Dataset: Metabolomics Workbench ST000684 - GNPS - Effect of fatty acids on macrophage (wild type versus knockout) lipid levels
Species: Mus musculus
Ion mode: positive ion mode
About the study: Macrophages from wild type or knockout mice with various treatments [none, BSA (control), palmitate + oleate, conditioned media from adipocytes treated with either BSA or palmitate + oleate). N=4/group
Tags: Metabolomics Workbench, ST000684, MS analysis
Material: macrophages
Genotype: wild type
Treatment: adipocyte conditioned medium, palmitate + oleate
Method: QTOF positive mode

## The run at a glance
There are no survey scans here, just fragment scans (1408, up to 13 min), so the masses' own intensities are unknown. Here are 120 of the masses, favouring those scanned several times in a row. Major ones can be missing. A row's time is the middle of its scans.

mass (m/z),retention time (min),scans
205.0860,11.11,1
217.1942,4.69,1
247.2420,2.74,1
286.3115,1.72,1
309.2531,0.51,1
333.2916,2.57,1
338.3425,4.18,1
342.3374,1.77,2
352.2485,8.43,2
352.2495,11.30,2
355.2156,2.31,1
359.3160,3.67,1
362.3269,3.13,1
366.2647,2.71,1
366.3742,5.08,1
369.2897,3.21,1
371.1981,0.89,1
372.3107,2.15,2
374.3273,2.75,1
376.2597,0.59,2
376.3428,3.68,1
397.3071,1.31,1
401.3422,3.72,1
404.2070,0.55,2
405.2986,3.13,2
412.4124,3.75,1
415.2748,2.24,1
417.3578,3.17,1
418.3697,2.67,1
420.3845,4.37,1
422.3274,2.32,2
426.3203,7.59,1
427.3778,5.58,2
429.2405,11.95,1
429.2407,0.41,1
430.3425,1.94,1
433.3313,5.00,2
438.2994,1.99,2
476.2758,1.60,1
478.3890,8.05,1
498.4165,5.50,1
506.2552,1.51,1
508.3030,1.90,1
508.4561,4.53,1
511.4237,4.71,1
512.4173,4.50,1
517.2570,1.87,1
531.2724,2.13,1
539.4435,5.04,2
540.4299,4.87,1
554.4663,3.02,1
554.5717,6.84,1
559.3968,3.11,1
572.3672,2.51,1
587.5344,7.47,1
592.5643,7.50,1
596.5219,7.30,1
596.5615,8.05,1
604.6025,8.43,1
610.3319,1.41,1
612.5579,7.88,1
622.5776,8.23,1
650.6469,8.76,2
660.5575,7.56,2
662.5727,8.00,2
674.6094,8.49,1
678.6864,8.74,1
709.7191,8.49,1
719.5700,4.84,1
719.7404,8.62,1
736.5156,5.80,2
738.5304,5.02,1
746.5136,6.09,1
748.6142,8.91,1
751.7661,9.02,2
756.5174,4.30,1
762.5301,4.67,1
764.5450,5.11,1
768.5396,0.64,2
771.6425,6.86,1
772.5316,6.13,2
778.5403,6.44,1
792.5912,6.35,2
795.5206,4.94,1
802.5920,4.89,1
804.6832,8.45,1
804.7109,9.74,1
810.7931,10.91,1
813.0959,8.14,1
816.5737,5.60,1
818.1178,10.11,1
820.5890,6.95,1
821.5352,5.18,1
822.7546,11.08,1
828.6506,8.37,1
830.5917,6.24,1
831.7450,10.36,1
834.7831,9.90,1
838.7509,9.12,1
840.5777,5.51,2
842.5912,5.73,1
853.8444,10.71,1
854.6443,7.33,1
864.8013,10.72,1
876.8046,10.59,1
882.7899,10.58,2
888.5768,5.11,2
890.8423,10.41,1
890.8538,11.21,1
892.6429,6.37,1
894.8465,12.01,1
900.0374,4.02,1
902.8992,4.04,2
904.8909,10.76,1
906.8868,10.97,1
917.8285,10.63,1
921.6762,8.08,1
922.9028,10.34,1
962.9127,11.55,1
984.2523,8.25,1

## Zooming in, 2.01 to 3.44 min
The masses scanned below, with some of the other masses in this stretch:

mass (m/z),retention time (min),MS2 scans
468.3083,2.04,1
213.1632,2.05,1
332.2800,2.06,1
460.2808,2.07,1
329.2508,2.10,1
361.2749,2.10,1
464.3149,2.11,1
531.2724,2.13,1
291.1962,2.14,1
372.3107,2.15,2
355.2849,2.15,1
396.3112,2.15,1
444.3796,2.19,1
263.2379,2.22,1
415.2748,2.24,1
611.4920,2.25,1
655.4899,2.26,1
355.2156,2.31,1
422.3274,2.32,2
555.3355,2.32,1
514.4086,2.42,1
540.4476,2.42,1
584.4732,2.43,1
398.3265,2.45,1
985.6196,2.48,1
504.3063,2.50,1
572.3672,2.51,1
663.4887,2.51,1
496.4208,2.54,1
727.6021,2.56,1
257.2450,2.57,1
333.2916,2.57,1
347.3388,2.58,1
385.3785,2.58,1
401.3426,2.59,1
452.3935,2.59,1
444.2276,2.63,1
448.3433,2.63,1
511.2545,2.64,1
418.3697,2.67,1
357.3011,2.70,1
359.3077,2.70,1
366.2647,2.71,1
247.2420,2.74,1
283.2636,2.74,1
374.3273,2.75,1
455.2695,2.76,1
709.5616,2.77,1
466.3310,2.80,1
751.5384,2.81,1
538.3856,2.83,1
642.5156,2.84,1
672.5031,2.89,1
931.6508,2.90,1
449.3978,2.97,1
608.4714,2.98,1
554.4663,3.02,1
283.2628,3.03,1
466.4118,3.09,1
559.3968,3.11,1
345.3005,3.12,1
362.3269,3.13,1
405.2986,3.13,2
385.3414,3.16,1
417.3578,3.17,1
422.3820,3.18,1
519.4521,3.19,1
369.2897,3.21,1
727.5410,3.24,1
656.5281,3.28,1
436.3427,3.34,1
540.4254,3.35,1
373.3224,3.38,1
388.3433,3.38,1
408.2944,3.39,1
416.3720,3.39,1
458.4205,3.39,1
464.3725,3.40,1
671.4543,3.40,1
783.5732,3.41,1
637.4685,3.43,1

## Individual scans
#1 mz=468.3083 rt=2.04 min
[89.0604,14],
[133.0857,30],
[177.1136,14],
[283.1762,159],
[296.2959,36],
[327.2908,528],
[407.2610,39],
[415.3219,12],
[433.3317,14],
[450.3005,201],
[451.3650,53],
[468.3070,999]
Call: lysophosphatidylethanolamine; LPE 17:0; C22H46NO7P; [M+H]+.
Assigned peaks:
  468.3070 = C22H47NO7P+ precursor
  450.3005 = C22H45NO6P+
  327.2908 = C20H39O3+
  296.2959 = C19H38NO+
  133.0857 = C6H13O3+

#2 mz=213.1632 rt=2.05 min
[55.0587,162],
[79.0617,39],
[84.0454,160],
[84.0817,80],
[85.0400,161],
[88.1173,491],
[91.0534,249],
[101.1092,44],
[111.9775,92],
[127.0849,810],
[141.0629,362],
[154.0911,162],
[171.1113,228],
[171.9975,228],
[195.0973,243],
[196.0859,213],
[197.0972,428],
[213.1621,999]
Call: Small ions: 91.0534 C7H7+. Often a marker: 91.0534 (benzyl or tropylium); isomers are possible. No confident formula. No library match.

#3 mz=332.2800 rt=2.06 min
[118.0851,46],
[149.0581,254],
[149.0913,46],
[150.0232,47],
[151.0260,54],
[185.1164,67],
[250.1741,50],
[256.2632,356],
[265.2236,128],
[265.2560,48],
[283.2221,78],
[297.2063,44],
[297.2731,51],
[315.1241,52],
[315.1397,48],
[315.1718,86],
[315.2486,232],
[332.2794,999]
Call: Ion formula probably C18H38NO4+.

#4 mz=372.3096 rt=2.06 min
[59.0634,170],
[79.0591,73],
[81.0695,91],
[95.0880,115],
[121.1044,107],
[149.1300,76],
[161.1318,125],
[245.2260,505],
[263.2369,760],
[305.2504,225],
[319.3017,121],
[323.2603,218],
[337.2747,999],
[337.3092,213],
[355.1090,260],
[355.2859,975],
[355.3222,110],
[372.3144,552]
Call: Formula candidates: C21H42NO4+, score 0.73. If C21H42NO4+: peaks explained: 355.2859 C21H39O4+, 337.2747 C21H37O3+, 263.2369 C18H31O+, 245.2260 C18H29+, 161.1318 C12H17+, 81.0695 C6H9+. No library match.

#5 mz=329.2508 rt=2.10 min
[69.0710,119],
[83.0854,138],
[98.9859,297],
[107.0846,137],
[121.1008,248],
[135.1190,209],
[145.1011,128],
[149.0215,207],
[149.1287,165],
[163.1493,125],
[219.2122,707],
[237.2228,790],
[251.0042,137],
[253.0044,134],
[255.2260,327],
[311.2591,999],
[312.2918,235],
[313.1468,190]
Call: Small ions: 149.1287 C6H17N2O2+, 121.1008 C9H13+, 107.0846 C8H11+, 83.0854 C6H11+. No confident formula. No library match.

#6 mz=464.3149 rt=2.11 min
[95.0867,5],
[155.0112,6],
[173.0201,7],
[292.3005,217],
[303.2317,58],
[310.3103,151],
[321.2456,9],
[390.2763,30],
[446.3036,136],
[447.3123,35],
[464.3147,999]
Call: [M+H]+ of LPE O-18:2, C23H46NO6P.
Assigned peaks:
  464.3147 = C23H47NO6P+ precursor
  446.3036 = C23H45NO5P+
  390.2763 = C20H41NO4P+
  310.3103 = C20H40NO+
  303.2317 = C20H31O2+
  292.3005 = C20H38N+

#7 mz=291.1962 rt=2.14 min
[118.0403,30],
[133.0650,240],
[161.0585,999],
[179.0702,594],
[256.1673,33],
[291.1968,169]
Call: Ion formula probably C18H27O3+. This spectrum alone may not be enough to confirm it.

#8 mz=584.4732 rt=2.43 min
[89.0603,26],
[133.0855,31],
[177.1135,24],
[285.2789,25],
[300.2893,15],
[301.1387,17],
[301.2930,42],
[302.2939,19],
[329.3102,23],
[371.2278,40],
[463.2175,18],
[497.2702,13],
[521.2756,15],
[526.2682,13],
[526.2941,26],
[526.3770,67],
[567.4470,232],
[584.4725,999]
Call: Tentatively CCCCCCCCCCCCCCOCCOCCOCCOCCOCCOCCOCCOCCO or a related isomer (C30H62O9, [M+NH4]+). Likely class: Organooxygen compounds.
Assigned peaks:
  584.4725 = C30H66NO9+ precursor
  567.4470 = C30H63O9+
  371.2278 = C16H35O9+
  300.2893 = C18H38NO2+
  285.2789 = C18H37O2+
  133.0855 = C6H13O3+
  89.0603 = C4H9O2+

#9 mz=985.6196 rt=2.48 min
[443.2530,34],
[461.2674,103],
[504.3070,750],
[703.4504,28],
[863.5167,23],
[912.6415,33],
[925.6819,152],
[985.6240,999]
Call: Tentatively the lipid LPE 18:0 (C23H48NO7P, [2M+Na]+). Another ion of the same compound would help confirm this.

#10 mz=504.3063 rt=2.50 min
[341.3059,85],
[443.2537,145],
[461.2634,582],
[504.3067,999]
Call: Elutes with scan 9, and the two masses fit one molecule, C23H48NO7P, as [2M+Na]+ there and [M+Na]+ here. C23H48NO7P, seen as [M+Na]+: LPE 18:0.
Assigned peaks:
  504.3067 = C23H48NNaO7P+ precursor
  461.2634 = C21H43NaO7P+
  443.2537 = C21H41NaO6P+
  341.3059 = C21H41O3+

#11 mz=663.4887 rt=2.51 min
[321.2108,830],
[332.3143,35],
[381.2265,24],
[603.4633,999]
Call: Formula candidates: C37H67N4O4S+, score 0.10. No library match.

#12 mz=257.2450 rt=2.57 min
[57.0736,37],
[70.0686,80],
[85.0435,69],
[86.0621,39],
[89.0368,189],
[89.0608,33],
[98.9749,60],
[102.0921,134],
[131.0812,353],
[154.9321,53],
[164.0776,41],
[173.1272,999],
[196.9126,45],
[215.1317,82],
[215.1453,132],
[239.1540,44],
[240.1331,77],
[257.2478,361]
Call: No confident formula. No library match.

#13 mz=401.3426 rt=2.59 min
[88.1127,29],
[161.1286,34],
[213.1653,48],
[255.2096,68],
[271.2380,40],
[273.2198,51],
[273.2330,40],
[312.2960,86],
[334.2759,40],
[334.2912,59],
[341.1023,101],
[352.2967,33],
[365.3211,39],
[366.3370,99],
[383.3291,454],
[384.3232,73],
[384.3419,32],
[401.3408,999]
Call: C27H45O2+; most likely C27H44O2 as [M+H]+. No structure assigned.
Assigned peaks:
  401.3408 = C27H45O2+ precursor
  383.3291 = C27H43O+
  365.3211 = C27H41+
  273.2198 = C19H29O+
  255.2096 = C19H27+
Ranked candidates:
  alfacalcidol, C=C1C(=CC=C2CCCC3(C)C2CCC3C(C)CCCC(C)C)CC(O)CC1O as [M+H]+: 0.35
  20,22-dihydroxycholesterol, CC(C)CCC(O)C(C)(O)C1CCC2C3CC=C4CC(O)CCC4(C)C3CCC21C as [M+H-H2O]+: 0.09
  CC(C)CCCC(C)C1CCC2=C3C(=O)CC4CC(O)CCC4(C)C3CCC21C as [M+H]+: 0.07
  cholesta-5,7-dien-3beta,24S-diol, CC(C)C(O)CCC(C)C1CCC2C3=CC=C4CC(O)CCC4(C)C3CCC21C as [M+H]+: 0.07
  cholesta-5,7-dien-3beta,25-diol, CC(CCCC(C)(C)O)C1CCC2C3=CC=C4CC(O)CCC4(C)C3CCC21C as [M+H]+: 0.06
  not listed: 0.36

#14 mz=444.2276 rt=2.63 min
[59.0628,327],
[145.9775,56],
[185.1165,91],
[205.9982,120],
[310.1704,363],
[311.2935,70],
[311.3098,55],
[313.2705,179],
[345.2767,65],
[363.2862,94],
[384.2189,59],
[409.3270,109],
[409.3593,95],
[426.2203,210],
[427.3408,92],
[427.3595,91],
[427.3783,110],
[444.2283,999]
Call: No confident formula. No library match.

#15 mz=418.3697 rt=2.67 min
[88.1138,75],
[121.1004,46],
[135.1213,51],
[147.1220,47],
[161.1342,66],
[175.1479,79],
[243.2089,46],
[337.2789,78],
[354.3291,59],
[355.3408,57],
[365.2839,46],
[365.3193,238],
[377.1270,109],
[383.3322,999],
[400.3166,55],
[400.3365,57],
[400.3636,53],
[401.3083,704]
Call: The ion is C27H48NO2+.
Assigned peaks:
  383.3322 = C27H43O+
  365.3193 = C27H41+
  175.1479 = C13H19+
  121.1004 = C9H13+

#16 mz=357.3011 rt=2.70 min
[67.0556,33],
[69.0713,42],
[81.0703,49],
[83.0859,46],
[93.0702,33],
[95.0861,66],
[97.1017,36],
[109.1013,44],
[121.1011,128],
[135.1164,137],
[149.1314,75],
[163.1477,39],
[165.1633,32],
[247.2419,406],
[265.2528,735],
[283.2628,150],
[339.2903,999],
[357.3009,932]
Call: [M+H]+ of MG 18:1, C21H40O4; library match, given at the level the spectrum supports. Compound class: monoacylglycerol.
Assigned peaks:
  357.3009 = C21H41O4+ precursor
  339.2903 = C21H39O3+
  283.2628 = C18H35O2+
  265.2528 = C18H33O+
  247.2419 = C18H31+
  165.1633 = C12H21+
  163.1477 = C12H19+
  135.1164 = C10H15+
  121.1011 = C9H13+
  109.1013 = C8H13+
  97.1017 = C7H13+
  95.0861 = C7H11+
  93.0702 = C7H9+
  83.0859 = C6H11+
  81.0703 = C6H9+

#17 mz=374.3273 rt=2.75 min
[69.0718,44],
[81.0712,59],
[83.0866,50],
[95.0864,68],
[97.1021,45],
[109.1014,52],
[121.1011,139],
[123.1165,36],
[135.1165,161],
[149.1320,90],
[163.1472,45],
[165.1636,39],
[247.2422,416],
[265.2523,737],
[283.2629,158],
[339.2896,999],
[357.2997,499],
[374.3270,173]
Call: Comes out with scan 16, and together they fit one molecule, C21H40O4, as [M+H]+ there and [M+NH4]+ here. [M+NH4]+ of MG 18:1, C21H40O4.
Assigned peaks:
  374.3270 = C21H44NO4+ precursor
  357.2997 = C21H41O4+
  339.2896 = C21H39O3+
  283.2629 = C18H35O2+
  265.2523 = C18H33O+
  247.2422 = C18H31+
  163.1472 = C12H19+
  149.1320 = C11H17+
  135.1165 = C10H15+
  121.1011 = C9H13+
  109.1014 = C8H13+
  97.1021 = C7H13+
  95.0864 = C7H11+

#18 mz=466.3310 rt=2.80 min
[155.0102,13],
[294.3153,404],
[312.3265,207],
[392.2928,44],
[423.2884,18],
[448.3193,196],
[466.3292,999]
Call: C23H49NO6P+; most likely C23H48NO6P as [M+H]+. No structure assigned. Likely class: Glycerophospholipids.
Assigned peaks:
  466.3292 = C23H49NO6P+ precursor
  448.3193 = C23H47NO5P+
  423.2884 = C21H44O6P+
  392.2928 = C20H43NO4P+
  312.3265 = C20H42NO+
  294.3153 = C20H40N+

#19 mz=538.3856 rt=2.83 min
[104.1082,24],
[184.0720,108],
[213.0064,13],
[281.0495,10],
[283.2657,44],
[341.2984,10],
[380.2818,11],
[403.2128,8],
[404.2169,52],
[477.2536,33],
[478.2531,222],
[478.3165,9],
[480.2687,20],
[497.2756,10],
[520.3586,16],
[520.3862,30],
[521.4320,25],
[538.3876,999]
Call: [M+H]+ of LPC 19:0, C27H56NO7P (rule-based lipid annotation). The spectrum gives chain length, not branching or attachment site.
Assigned peaks:
  538.3876 = C27H57NO7P+ precursor

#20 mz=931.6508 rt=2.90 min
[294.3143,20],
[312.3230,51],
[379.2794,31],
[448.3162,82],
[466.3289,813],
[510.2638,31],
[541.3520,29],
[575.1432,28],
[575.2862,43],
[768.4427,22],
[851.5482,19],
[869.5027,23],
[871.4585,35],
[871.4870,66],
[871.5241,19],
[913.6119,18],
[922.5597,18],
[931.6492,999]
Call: Tentatively the lipid LPE O-18:1 (C23H48NO6P, [2M+H]+). Another ion of the same compound would help confirm this.
Assigned peaks:
  931.6492 = C46H97N2O12P2+ precursor
  575.2862 = C23H49N2O10P2+
  448.3162 = C23H47NO5P+

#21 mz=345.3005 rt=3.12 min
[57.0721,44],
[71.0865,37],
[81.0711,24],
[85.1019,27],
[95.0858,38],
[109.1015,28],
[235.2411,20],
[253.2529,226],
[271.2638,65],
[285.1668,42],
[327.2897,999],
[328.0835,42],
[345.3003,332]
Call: The ion is C20H41O4+. Likely class: Glycerolipids.
Assigned peaks:
  345.3003 = C20H41O4+ precursor
  327.2897 = C20H39O3+
  271.2638 = C17H35O2+
  253.2529 = C17H33O+

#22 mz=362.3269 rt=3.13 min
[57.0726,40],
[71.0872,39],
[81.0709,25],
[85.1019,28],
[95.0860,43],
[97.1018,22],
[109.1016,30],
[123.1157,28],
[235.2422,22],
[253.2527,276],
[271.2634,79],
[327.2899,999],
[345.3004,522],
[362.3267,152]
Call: Probably MG 17:0, C20H40O4, as [M+NH4]+.
Assigned peaks:
  362.3267 = C20H44NO4+ precursor
  345.3004 = C20H41O4+
  327.2899 = C20H39O3+
  271.2634 = C17H35O2+
  253.2527 = C17H33O+
  95.0860 = C7H11+

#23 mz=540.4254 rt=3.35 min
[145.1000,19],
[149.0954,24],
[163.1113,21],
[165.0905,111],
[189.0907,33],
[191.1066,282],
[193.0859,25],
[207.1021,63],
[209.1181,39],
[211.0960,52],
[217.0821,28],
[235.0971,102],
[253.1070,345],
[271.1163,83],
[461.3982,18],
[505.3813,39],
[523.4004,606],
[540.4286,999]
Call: Ion formula probably C31H58NO6+.
Assigned peaks:
  540.4286 = C31H58NO6+ precursor
  523.4004 = C31H55O6+
  271.1163 = C13H19O6+
  253.1070 = C13H17O5+
  235.0971 = C13H15O4+
  211.0960 = C11H15O4+
  209.1181 = C12H17O3+
  207.1021 = C12H15O3+
  193.0859 = C11H13O3+
  191.1066 = C12H15O2+
  189.0907 = C12H13O2+
  165.0905 = C10H13O2+

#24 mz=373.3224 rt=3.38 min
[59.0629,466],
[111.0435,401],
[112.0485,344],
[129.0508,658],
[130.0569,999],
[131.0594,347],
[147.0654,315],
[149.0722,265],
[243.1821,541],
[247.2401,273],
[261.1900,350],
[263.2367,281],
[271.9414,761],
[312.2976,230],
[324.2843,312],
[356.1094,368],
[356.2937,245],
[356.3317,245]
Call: Ion formula probably C22H43O4+. What was isolated is the M+2 isotope of that ion.

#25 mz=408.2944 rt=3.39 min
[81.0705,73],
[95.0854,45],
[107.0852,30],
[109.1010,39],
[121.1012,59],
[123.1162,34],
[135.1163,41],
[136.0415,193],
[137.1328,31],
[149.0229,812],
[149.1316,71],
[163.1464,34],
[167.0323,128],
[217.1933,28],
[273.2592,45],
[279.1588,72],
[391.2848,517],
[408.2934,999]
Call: Ion formula probably C24H42NO2S+. Some main peaks are unassigned, so the spectrum may be mixed.

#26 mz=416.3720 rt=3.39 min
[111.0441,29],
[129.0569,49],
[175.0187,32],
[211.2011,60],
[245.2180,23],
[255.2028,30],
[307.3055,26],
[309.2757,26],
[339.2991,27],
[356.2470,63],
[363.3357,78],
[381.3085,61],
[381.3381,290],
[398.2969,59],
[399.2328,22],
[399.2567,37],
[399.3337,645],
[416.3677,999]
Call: Formula candidates: C24H50NO4+, score 0.30. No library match.

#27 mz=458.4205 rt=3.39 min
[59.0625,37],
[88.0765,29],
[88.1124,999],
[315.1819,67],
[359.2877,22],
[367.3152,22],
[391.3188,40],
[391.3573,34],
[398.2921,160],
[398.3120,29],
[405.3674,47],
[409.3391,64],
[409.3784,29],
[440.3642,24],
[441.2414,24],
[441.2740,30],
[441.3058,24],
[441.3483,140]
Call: Small ions: 88.1124 C5H14N+. Formula candidates: C27H56NO4+, score 0.22. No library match.

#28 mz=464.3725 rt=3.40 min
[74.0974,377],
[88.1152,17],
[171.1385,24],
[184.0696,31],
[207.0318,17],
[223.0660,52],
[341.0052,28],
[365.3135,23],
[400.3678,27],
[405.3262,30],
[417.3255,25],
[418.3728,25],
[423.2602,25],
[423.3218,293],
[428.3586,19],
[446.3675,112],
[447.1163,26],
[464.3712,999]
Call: Ion formula probably C28H50NO4+. This scan alone may not settle the call.

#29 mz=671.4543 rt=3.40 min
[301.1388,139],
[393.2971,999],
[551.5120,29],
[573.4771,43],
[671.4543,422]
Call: Ion formula probably C38H64NaO8+. This scan alone may not settle the call.
Assigned peaks:
  671.4543 = C38H64NaO8+ precursor
  393.2971 = C22H42NaO4+

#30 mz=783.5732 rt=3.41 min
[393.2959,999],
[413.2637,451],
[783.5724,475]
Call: C46H80NaO8+; most likely C46H80O8 as [M+Na]+. No structure assigned.
Assigned peaks:
  783.5724 = C46H80NaO8+ precursor
  393.2959 = C22H42NaO4+
Ranked candidates for C46H80O8 [M+Na]+:
  CC(CCC(=O)O)C1CCC2C3C(O)CC4CC(OC(=O)CCCCCCCCCCCCCCCCCCCCC(=O)O)CCC4(C)C3CC(O)C12C (in silico): 0.13
  not listed: 0.87

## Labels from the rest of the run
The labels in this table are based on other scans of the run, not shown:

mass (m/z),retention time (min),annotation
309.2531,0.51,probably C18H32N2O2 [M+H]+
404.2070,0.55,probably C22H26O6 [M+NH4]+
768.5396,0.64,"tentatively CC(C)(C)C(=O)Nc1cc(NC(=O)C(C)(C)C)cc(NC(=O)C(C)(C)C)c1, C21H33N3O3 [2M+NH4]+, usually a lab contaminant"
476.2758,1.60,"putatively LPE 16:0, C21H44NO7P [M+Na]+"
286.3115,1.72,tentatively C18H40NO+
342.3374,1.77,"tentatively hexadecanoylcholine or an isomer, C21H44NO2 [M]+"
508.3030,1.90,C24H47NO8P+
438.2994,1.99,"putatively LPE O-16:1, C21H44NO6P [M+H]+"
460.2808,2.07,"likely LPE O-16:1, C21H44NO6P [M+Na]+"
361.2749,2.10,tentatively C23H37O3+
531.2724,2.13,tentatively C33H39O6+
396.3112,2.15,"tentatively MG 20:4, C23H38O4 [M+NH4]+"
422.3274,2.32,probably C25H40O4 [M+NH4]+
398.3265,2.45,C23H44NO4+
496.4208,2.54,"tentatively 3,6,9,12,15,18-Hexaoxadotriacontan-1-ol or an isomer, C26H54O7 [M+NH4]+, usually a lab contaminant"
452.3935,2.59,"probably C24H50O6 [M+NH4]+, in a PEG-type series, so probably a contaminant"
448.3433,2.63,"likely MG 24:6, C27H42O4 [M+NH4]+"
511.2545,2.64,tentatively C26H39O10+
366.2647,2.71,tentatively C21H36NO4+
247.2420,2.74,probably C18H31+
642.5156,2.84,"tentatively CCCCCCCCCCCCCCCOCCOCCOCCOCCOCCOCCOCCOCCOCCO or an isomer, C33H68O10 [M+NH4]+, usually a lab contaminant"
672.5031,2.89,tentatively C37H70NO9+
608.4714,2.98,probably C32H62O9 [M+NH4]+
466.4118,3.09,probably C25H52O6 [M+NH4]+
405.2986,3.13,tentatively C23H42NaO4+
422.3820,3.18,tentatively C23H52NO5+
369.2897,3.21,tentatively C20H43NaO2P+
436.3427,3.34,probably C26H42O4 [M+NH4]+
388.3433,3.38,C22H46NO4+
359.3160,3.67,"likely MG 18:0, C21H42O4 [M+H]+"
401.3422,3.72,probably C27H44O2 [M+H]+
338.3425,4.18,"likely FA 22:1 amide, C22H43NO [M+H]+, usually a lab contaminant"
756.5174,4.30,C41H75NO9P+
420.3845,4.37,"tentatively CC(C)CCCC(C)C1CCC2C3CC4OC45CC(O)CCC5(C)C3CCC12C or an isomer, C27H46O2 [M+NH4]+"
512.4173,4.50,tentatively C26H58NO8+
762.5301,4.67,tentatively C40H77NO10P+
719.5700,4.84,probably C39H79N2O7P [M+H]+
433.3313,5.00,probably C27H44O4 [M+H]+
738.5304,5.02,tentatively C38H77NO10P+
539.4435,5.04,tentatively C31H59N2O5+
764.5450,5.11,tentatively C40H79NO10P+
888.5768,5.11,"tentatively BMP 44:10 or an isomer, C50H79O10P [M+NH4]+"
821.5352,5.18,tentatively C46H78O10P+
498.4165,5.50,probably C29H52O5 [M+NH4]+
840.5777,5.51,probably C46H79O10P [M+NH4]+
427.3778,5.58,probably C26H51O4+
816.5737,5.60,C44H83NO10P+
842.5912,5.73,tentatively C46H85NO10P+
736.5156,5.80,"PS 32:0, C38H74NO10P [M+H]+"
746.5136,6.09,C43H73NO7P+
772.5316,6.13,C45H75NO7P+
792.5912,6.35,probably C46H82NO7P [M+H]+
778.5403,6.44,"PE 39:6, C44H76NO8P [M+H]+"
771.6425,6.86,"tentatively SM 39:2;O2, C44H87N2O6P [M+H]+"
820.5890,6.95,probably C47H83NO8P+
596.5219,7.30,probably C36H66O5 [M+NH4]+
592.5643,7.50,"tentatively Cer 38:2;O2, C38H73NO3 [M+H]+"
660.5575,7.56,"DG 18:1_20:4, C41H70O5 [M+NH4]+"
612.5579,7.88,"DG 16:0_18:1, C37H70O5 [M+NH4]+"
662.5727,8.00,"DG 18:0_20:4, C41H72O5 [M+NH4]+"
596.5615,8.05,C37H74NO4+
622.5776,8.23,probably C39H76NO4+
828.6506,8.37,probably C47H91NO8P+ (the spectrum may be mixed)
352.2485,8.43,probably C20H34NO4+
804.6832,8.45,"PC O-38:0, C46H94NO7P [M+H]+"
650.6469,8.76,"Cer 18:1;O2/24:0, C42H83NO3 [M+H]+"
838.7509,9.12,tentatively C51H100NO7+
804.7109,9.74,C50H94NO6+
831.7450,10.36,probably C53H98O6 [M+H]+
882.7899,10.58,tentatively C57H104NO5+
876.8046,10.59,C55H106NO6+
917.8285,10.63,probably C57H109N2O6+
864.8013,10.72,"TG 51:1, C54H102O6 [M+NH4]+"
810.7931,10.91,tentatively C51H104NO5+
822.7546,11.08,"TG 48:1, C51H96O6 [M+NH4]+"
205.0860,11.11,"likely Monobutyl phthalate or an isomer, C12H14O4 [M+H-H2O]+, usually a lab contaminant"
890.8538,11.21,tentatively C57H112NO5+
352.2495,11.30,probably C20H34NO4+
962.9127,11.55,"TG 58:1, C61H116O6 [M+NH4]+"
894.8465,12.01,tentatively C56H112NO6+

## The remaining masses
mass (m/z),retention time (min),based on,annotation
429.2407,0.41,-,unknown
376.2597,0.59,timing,"probably [M+H]+ of the molecule that gives 768.5396 (C21H33N3O3), usually a lab contaminant"
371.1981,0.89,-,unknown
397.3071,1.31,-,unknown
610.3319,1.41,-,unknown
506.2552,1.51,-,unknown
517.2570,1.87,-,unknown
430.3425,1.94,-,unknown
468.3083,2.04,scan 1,"LPE 17:0, C22H46NO7P [M+H]+"
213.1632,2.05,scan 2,unknown
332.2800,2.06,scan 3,tentatively C18H38NO4+
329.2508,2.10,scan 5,unknown
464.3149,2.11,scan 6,"LPE O-18:2, C23H46NO6P [M+H]+"
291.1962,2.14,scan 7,tentatively C18H27O3+
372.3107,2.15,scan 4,unknown
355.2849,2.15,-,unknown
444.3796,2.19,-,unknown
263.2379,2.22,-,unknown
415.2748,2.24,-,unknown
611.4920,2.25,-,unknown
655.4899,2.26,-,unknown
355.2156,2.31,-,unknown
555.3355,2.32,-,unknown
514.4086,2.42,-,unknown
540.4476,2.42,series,"likely an ethoxylated polymer, one of a series with steps of C2H4O"
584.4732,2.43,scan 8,"tentatively CCCCCCCCCCCCCCOCCOCCOCCOCCOCCOCCOCCOCCO or an isomer, C30H62O9 [M+NH4]+, usually a lab contaminant"
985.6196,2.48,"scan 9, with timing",probably [2M+Na]+ of the molecule that gives 504.3063 (putatively LPE 18:0)
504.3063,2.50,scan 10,"putatively LPE 18:0, C23H48NO7P [M+Na]+"
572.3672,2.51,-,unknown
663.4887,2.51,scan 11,unknown
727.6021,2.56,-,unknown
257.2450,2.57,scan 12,unknown
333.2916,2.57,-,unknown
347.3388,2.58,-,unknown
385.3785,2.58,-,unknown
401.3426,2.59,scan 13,probably C27H44O2 [M+H]+
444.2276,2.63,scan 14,unknown
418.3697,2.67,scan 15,C27H48NO2+
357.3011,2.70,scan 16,"putatively MG 18:1, C21H40O4 [M+H]+"
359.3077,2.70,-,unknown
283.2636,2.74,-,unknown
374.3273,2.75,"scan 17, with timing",probably [M+NH4]+ of the molecule that gives 357.3011 (putatively MG 18:1)
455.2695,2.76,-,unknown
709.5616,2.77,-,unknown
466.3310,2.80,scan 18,probably C23H48NO6P [M+H]+
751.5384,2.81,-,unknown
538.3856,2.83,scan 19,"LPC 19:0, C27H56NO7P [M+H]+"
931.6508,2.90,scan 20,"tentatively LPE O-18:1, C23H48NO6P [2M+H]+"
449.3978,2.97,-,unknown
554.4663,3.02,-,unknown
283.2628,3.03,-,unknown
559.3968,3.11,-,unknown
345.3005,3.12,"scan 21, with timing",probably [M+H]+ of the molecule that gives 362.3269 (likely MG 17:0)
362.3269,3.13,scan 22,"likely MG 17:0, C20H40O4 [M+NH4]+"
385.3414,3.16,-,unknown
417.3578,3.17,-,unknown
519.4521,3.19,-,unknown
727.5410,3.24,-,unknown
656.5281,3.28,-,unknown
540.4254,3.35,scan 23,tentatively C31H58NO6+
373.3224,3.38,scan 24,perhaps an isotope peak of C22H43O4+
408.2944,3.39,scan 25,tentatively C24H42NO2S+ (the spectrum may be mixed)
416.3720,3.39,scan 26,unknown
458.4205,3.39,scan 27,unknown
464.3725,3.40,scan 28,tentatively C28H50NO4+
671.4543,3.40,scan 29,tentatively C38H64NaO8+
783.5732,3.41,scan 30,probably C46H80O8 [M+Na]+
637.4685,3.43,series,"likely an ethoxylated polymer, one of a series with steps of C2H4O"
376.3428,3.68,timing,probably [M+NH4]+ of the molecule that gives 359.3160 (likely MG 18:0)
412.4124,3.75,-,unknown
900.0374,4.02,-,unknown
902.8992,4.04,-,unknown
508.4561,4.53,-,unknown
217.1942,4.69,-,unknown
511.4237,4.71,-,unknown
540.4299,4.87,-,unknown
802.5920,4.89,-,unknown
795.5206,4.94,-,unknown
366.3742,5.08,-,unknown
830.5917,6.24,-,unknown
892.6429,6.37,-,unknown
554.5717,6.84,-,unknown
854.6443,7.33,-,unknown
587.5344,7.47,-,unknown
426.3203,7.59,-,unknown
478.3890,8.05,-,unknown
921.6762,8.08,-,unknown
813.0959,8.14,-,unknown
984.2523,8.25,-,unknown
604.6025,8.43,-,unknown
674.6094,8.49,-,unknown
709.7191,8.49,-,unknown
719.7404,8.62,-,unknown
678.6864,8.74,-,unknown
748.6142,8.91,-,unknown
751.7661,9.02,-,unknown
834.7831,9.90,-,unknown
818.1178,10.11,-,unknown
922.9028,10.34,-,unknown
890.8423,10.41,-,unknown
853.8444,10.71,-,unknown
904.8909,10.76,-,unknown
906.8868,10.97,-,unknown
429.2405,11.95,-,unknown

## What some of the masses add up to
- At 0.64 min, 2 masses probably come from one molecule, tentatively CC(C)(C)C(=O)Nc1cc(NC(=O)C(C)(C)C)cc(NC(=O)C(C)(C)C)c1 (C21H33N3O3), usually a lab contaminant: 768.5396 [2M+NH4]+ and 376.2597 [M+H]+.
- At 2.50 min, 2 masses probably come from one molecule, putatively LPE 18:0 (C23H48NO7P): 504.3063 [M+Na]+ and 985.6196 [2M+Na]+.
- At 2.70 min, 2 masses probably come from one molecule, putatively MG 18:1 (C21H40O4): 357.3011 [M+H]+ and 374.3273 [M+NH4]+.
- At 3.13 min, 2 masses probably come from one molecule, likely MG 17:0 (C20H40O4): 362.3269 [M+NH4]+ and 345.3005 [M+H]+.
- At 3.67 min, 2 masses probably come from one molecule, likely MG 18:0 (C21H42O4): 359.3160 [M+H]+ and 376.3428 [M+NH4]+.